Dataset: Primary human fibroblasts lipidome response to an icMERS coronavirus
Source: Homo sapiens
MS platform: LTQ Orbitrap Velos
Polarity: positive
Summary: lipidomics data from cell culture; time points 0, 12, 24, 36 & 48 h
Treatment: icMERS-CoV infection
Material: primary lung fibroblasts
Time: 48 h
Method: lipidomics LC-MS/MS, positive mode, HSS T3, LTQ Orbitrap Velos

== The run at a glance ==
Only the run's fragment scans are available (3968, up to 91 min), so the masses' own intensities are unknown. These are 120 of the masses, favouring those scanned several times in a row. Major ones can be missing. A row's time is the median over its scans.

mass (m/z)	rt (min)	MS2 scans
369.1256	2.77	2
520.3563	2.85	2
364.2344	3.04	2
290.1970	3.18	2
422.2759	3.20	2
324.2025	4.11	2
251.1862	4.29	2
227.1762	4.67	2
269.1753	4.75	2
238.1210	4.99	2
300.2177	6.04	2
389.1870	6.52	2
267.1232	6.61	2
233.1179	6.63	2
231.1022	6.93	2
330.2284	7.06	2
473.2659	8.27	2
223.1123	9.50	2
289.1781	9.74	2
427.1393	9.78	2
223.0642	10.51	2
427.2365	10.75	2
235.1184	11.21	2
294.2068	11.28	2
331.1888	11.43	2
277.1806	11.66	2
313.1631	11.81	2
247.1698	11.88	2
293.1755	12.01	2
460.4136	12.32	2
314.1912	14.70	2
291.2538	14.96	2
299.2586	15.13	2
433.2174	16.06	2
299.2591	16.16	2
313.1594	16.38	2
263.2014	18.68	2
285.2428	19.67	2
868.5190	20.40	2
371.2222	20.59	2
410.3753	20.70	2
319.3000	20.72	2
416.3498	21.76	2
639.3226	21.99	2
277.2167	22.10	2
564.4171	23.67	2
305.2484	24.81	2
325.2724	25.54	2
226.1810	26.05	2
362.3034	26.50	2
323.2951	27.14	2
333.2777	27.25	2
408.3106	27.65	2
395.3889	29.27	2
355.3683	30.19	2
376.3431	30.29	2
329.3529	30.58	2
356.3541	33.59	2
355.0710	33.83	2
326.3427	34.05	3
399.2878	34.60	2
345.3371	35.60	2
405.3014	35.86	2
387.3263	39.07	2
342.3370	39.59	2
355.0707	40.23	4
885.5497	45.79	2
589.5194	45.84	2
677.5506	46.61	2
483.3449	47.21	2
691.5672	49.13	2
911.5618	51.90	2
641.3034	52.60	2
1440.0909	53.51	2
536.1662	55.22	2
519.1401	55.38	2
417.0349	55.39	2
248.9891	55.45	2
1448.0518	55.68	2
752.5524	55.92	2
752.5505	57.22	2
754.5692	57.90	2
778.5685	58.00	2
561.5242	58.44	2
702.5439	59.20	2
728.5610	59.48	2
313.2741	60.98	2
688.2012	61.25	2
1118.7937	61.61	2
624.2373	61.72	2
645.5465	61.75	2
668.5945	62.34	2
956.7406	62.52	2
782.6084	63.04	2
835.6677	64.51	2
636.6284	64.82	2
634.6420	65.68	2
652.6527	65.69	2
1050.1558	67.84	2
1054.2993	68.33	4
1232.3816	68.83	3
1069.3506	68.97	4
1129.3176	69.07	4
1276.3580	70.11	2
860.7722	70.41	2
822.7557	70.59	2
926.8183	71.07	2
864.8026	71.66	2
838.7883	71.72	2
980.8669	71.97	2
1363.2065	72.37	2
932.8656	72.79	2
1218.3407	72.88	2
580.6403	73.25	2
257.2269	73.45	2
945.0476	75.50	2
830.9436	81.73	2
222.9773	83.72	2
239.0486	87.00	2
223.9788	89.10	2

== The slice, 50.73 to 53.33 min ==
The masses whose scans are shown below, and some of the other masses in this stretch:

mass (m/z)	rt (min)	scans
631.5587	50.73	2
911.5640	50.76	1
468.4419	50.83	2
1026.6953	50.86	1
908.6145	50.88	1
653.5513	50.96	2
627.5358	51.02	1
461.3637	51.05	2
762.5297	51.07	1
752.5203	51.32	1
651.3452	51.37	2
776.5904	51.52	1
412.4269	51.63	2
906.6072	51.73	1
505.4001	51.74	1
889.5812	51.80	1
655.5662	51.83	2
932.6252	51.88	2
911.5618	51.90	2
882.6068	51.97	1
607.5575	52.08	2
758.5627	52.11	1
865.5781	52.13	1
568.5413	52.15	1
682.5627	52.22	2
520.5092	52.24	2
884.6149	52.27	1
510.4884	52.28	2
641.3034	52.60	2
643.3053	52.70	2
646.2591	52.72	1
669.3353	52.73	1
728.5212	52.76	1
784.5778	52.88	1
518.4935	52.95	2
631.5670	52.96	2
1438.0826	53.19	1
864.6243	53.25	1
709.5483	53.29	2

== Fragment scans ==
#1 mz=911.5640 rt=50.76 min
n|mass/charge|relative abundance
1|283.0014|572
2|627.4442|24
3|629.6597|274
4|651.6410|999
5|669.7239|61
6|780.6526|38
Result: Ion C47H85NaO13P+, likely [M+Na]+ of C47H85O13P; structure open. This scan alone may not settle the call. Confidence 0.76.

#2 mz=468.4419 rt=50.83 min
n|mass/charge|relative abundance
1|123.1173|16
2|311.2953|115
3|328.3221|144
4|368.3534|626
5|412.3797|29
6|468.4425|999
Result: [M+H]+ of C29H57NO3; a weak lead is CCCCCCCCCCCCCCCCCC(=O)OCCN1C(C)(C)CC(O)CC1(C)C or something close to it. Confidence 0.58. Class: Fatty Acyls.
Peak assignments: 311.2953 C20H39O2+; 328.3221 C20H42NO2+; 368.3534 C23H46NO2+; 412.3797 C25H50NO3+; 468.4425 C29H58NO3+ (precursor)

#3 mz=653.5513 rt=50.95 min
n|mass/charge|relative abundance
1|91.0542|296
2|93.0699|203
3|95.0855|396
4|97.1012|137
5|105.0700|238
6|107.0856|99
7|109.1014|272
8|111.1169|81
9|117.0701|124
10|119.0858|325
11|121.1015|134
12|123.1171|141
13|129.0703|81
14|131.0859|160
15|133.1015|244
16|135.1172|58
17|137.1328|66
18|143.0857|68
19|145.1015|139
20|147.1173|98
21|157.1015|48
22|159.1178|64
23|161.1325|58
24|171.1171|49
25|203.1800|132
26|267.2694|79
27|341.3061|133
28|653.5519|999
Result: The ion is C43H73O4+. Confidence 0.98.
Peak assignments: 91.0542 C7H7+; 93.0699 C7H9+; 95.0855 C7H11+; 97.1012 C7H13+; 105.0700 C8H9+; 107.0856 C8H11+; 109.1014 C8H13+; 111.1169 C8H15+; 117.0701 C9H9+; 119.0858 C9H11+; 121.1015 C9H13+; 123.1171 C9H15+; 129.0703 C10H9+; 131.0859 C10H11+; 133.1015 C10H13+; 135.1172 C10H15+; 137.1328 C10H17+; 143.0857 C11H11+; 145.1015 C11H13+; 147.1173 C11H15+; 157.1015 C12H13+; 159.1178 C12H15+; 161.1325 C12H17+; 171.1171 C13H15+; 203.1800 C15H23+; 267.2694 C18H35O+; 341.3061 C21H41O3+; 653.5519 C43H73O4+ (precursor)

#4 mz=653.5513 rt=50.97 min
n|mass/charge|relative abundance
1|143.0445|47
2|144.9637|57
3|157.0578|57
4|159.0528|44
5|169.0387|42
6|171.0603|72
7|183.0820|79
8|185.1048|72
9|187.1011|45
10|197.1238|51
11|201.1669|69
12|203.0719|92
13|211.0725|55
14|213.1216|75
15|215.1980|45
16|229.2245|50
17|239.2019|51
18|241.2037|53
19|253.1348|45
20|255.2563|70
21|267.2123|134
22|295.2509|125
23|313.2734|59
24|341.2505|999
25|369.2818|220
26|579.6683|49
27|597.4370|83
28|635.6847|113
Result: The ion is C43H73O4+. This scan alone may not settle the call.

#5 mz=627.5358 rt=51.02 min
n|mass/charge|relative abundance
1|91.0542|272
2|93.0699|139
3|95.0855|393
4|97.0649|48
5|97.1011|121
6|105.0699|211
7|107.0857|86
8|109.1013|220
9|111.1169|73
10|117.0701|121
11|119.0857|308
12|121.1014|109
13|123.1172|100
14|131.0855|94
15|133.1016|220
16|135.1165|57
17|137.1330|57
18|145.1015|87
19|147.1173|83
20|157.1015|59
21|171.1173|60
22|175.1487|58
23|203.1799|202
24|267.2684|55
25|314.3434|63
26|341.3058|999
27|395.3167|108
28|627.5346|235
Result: Tentative composition C41H71O4+.
Peak assignments: 91.0542 C7H7+; 93.0699 C7H9+; 95.0855 C7H11+; 97.0649 C6H9O+; 97.1011 C7H13+; 105.0699 C8H9+; 107.0857 C8H11+; 109.1013 C8H13+; 111.1169 C8H15+; 117.0701 C9H9+; 119.0857 C9H11+; 121.1014 C9H13+; 123.1172 C9H15+; 131.0855 C10H11+; 133.1016 C10H13+; 135.1165 C10H15+; 137.1330 C10H17+; 145.1015 C11H13+; 147.1173 C11H15+; 157.1015 C12H13+; 171.1173 C13H15+; 175.1487 C13H19+; 203.1799 C15H23+; 267.2684 C18H35O+; 341.3058 C21H41O3+; 395.3167 C24H43O4+; 627.5346 C41H71O4+ (precursor)

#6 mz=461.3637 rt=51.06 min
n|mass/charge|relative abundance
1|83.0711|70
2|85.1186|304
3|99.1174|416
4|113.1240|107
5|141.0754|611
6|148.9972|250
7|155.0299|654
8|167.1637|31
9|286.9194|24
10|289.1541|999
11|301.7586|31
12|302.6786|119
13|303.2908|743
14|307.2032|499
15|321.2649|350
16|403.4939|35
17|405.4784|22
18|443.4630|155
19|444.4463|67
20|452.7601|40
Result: The ion is C29H49O4+. This scan alone may not settle the call. Some main peaks are unassigned, so the spectrum may be mixed.

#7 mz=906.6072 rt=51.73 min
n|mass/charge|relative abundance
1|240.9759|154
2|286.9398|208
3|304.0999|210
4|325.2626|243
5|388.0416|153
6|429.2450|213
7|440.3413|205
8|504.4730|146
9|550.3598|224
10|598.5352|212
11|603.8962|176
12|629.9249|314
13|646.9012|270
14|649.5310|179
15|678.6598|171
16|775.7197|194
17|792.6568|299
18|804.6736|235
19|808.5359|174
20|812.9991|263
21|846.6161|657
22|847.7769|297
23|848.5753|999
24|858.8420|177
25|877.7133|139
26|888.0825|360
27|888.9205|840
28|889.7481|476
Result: Tentative composition C47H89NO13P+. Another ion of the same compound would help confirm this. Some main peaks are unassigned, so the spectrum may be mixed.

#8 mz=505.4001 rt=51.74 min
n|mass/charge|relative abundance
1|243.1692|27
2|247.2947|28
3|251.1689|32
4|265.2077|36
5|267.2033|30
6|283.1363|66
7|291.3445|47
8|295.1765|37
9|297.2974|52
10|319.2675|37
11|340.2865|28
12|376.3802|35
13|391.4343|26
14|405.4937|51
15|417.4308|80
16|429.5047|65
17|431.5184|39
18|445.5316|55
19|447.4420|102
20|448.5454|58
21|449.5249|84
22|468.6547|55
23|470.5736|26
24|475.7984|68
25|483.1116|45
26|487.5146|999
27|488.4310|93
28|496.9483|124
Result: Tentative composition C30H53N2O4+. This scan alone may not settle the call. Some main peaks are unassigned, so the spectrum may be mixed.

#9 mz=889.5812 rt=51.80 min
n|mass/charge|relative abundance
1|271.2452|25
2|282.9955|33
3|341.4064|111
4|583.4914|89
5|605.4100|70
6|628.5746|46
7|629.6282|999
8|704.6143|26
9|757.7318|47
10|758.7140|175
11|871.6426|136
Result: Tentative composition C47H86O13P+. Another ion of the same compound would help confirm this.

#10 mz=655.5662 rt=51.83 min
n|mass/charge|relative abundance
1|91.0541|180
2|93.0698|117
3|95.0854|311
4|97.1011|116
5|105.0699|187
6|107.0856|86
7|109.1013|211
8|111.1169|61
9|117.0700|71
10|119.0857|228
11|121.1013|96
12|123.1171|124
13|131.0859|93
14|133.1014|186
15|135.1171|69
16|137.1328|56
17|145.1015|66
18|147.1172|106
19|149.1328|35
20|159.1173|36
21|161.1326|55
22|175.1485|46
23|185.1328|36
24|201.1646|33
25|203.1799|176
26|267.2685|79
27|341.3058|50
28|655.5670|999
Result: Ion C43H75O4+, likely [M+H-H2O]+ of C43H76O5; structure open. Confidence 0.97.
Peak assignments: 91.0541 C7H7+; 93.0698 C7H9+; 95.0854 C7H11+; 97.1011 C7H13+; 105.0699 C8H9+; 107.0856 C8H11+; 109.1013 C8H13+; 111.1169 C8H15+; 117.0700 C9H9+; 119.0857 C9H11+; 121.1013 C9H13+; 123.1171 C9H15+; 131.0859 C10H11+; 133.1014 C10H13+; 135.1171 C10H15+; 137.1328 C10H17+; 145.1015 C11H13+; 147.1172 C11H15+; 149.1328 C11H17+; 159.1173 C12H15+; 161.1326 C12H17+; 175.1485 C13H19+; 185.1328 C14H17+; 201.1646 C15H21+; 203.1799 C15H23+; 267.2685 C18H35O+; 341.3058 C21H41O3+; 655.5670 C43H75O4+ (precursor)

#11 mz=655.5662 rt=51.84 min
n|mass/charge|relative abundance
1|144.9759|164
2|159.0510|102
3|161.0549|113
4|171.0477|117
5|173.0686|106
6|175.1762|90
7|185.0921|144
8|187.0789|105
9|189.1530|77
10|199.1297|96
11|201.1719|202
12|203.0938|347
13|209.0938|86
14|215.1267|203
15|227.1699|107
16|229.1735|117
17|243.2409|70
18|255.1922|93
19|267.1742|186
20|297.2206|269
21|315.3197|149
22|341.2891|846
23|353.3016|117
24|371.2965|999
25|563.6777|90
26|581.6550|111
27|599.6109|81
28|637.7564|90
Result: The ion is C43H75O4+. This scan alone may not settle the call. Some main peaks are unassigned, so the spectrum may be mixed.

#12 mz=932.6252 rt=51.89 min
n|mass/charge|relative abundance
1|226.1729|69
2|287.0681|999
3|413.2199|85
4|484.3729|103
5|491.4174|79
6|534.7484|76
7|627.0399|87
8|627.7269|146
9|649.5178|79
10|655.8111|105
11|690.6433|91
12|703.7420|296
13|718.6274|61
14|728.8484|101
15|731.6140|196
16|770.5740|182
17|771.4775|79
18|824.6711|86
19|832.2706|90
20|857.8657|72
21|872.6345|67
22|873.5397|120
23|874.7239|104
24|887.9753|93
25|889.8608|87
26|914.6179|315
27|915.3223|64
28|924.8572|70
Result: Neutral losses: H2O to 914.6179, C6H10O5 to 770.5740.

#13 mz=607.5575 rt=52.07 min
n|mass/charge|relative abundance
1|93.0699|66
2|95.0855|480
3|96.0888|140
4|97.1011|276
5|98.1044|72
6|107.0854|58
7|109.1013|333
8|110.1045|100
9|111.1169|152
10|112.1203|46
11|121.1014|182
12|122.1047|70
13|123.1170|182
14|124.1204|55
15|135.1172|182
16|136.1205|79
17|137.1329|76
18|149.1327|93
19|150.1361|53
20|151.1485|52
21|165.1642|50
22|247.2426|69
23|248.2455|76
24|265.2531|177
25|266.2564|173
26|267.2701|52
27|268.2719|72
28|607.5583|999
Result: Fragments with one fitting formula: 165.1642 C12H21+, 151.1485 C11H19+, 149.1327 C11H17+, 137.1329 C10H17+, 135.1172 C10H15+, 123.1170 C9H15+, 121.1014 C9H13+, 111.1169 C8H15+, 109.1013 C8H13+, 107.0854 C8H11+, 97.1011 C7H13+, 95.0855 C7H11+, 93.0699 C7H9+. Ranked ion formulas (unconfirmed): C41H71N2O+ 0.10.

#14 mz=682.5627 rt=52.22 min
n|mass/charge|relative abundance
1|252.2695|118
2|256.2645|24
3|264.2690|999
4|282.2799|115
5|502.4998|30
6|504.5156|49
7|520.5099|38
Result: A weak lead: HexCer 34:1;O2, C40H77NO8, [M+H-H2O]+. Confidence 0.53.
Peak assignments: 252.2695 C17H34N+; 264.2690 C18H34N+; 282.2799 C18H36NO+; 504.5156 C34H66NO+

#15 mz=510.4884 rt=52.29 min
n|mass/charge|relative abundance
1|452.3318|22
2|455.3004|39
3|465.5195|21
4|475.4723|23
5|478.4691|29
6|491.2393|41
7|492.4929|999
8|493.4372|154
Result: Tentative composition C32H64NO3+. This scan alone may not settle the call. Some main peaks are unassigned, so the spectrum may be mixed.

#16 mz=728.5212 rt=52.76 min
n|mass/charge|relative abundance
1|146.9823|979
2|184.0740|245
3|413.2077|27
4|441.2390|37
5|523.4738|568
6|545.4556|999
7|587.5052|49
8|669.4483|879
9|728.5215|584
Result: Ion C38H76NNaO8P+, likely [M+Na]+ of C38H76NO8P; structure open. Confidence 0.90.
Peak assignments: 146.9823 C2H5NaO4P+; 523.4738 C33H63O4+; 669.4483 C35H67NaO8P+; 728.5215 C38H76NNaO8P+ (precursor)

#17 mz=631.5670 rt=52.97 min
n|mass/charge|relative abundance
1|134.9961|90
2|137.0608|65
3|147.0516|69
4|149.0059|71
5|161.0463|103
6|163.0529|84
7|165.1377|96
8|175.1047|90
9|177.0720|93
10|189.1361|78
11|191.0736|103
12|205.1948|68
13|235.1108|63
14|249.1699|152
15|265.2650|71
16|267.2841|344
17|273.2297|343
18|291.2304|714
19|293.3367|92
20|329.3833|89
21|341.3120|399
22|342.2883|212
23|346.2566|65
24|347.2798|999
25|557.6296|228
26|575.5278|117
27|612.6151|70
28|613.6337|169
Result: Tentative composition C41H75O4+. Some main peaks are unassigned, so the spectrum may be mixed.

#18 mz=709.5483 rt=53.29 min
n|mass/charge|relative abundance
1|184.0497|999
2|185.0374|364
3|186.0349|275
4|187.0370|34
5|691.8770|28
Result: Ranked ion formulas (unconfirmed): C37H78N2O8P+ 0.17.

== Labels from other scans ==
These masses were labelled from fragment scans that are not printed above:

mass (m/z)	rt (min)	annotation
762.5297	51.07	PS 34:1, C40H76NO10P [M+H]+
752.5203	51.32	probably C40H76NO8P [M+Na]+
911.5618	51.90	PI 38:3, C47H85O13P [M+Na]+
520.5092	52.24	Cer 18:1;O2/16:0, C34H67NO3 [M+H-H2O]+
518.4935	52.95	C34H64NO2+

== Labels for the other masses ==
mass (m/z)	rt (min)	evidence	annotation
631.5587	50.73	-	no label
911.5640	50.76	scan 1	probably C47H85O13P [M+Na]+
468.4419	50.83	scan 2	tentatively CCCCCCCCCCCCCCCCCC(=O)OCCN1C(C)(C)CC(O)CC1(C)C or an isomer, C29H57NO3 [M+H]+, usually a lab contaminant
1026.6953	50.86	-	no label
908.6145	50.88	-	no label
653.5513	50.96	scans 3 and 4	C43H73O4+
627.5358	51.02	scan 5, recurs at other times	tentatively C41H71O4+ (perhaps background, or a peak's tail)
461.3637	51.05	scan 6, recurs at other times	probably C29H49O4+ (the spectrum may be mixed) (perhaps background, or a peak's tail)
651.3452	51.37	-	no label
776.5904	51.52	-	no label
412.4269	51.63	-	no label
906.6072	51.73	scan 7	tentatively C47H89NO13P+ (the spectrum may be mixed)
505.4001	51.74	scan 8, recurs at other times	tentatively C30H53N2O4+ (the spectrum may be mixed) (perhaps background, or a peak's tail)
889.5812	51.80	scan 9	tentatively C47H86O13P+
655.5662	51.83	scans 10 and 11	probably C43H76O5 [M+H-H2O]+
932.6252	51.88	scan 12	no label
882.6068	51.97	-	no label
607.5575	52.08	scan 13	no label
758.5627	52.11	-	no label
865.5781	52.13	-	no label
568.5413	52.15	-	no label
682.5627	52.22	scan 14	tentatively HexCer 34:1;O2, C40H77NO8 [M+H-H2O]+
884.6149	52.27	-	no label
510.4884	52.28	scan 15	tentatively C32H64NO3+ (the spectrum may be mixed)
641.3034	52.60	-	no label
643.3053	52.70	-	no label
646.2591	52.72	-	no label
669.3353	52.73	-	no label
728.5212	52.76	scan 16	probably C38H76NO8P [M+Na]+
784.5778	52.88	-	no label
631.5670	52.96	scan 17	tentatively C41H75O4+ (the spectrum may be mixed)
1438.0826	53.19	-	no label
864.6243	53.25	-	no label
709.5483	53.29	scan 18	no label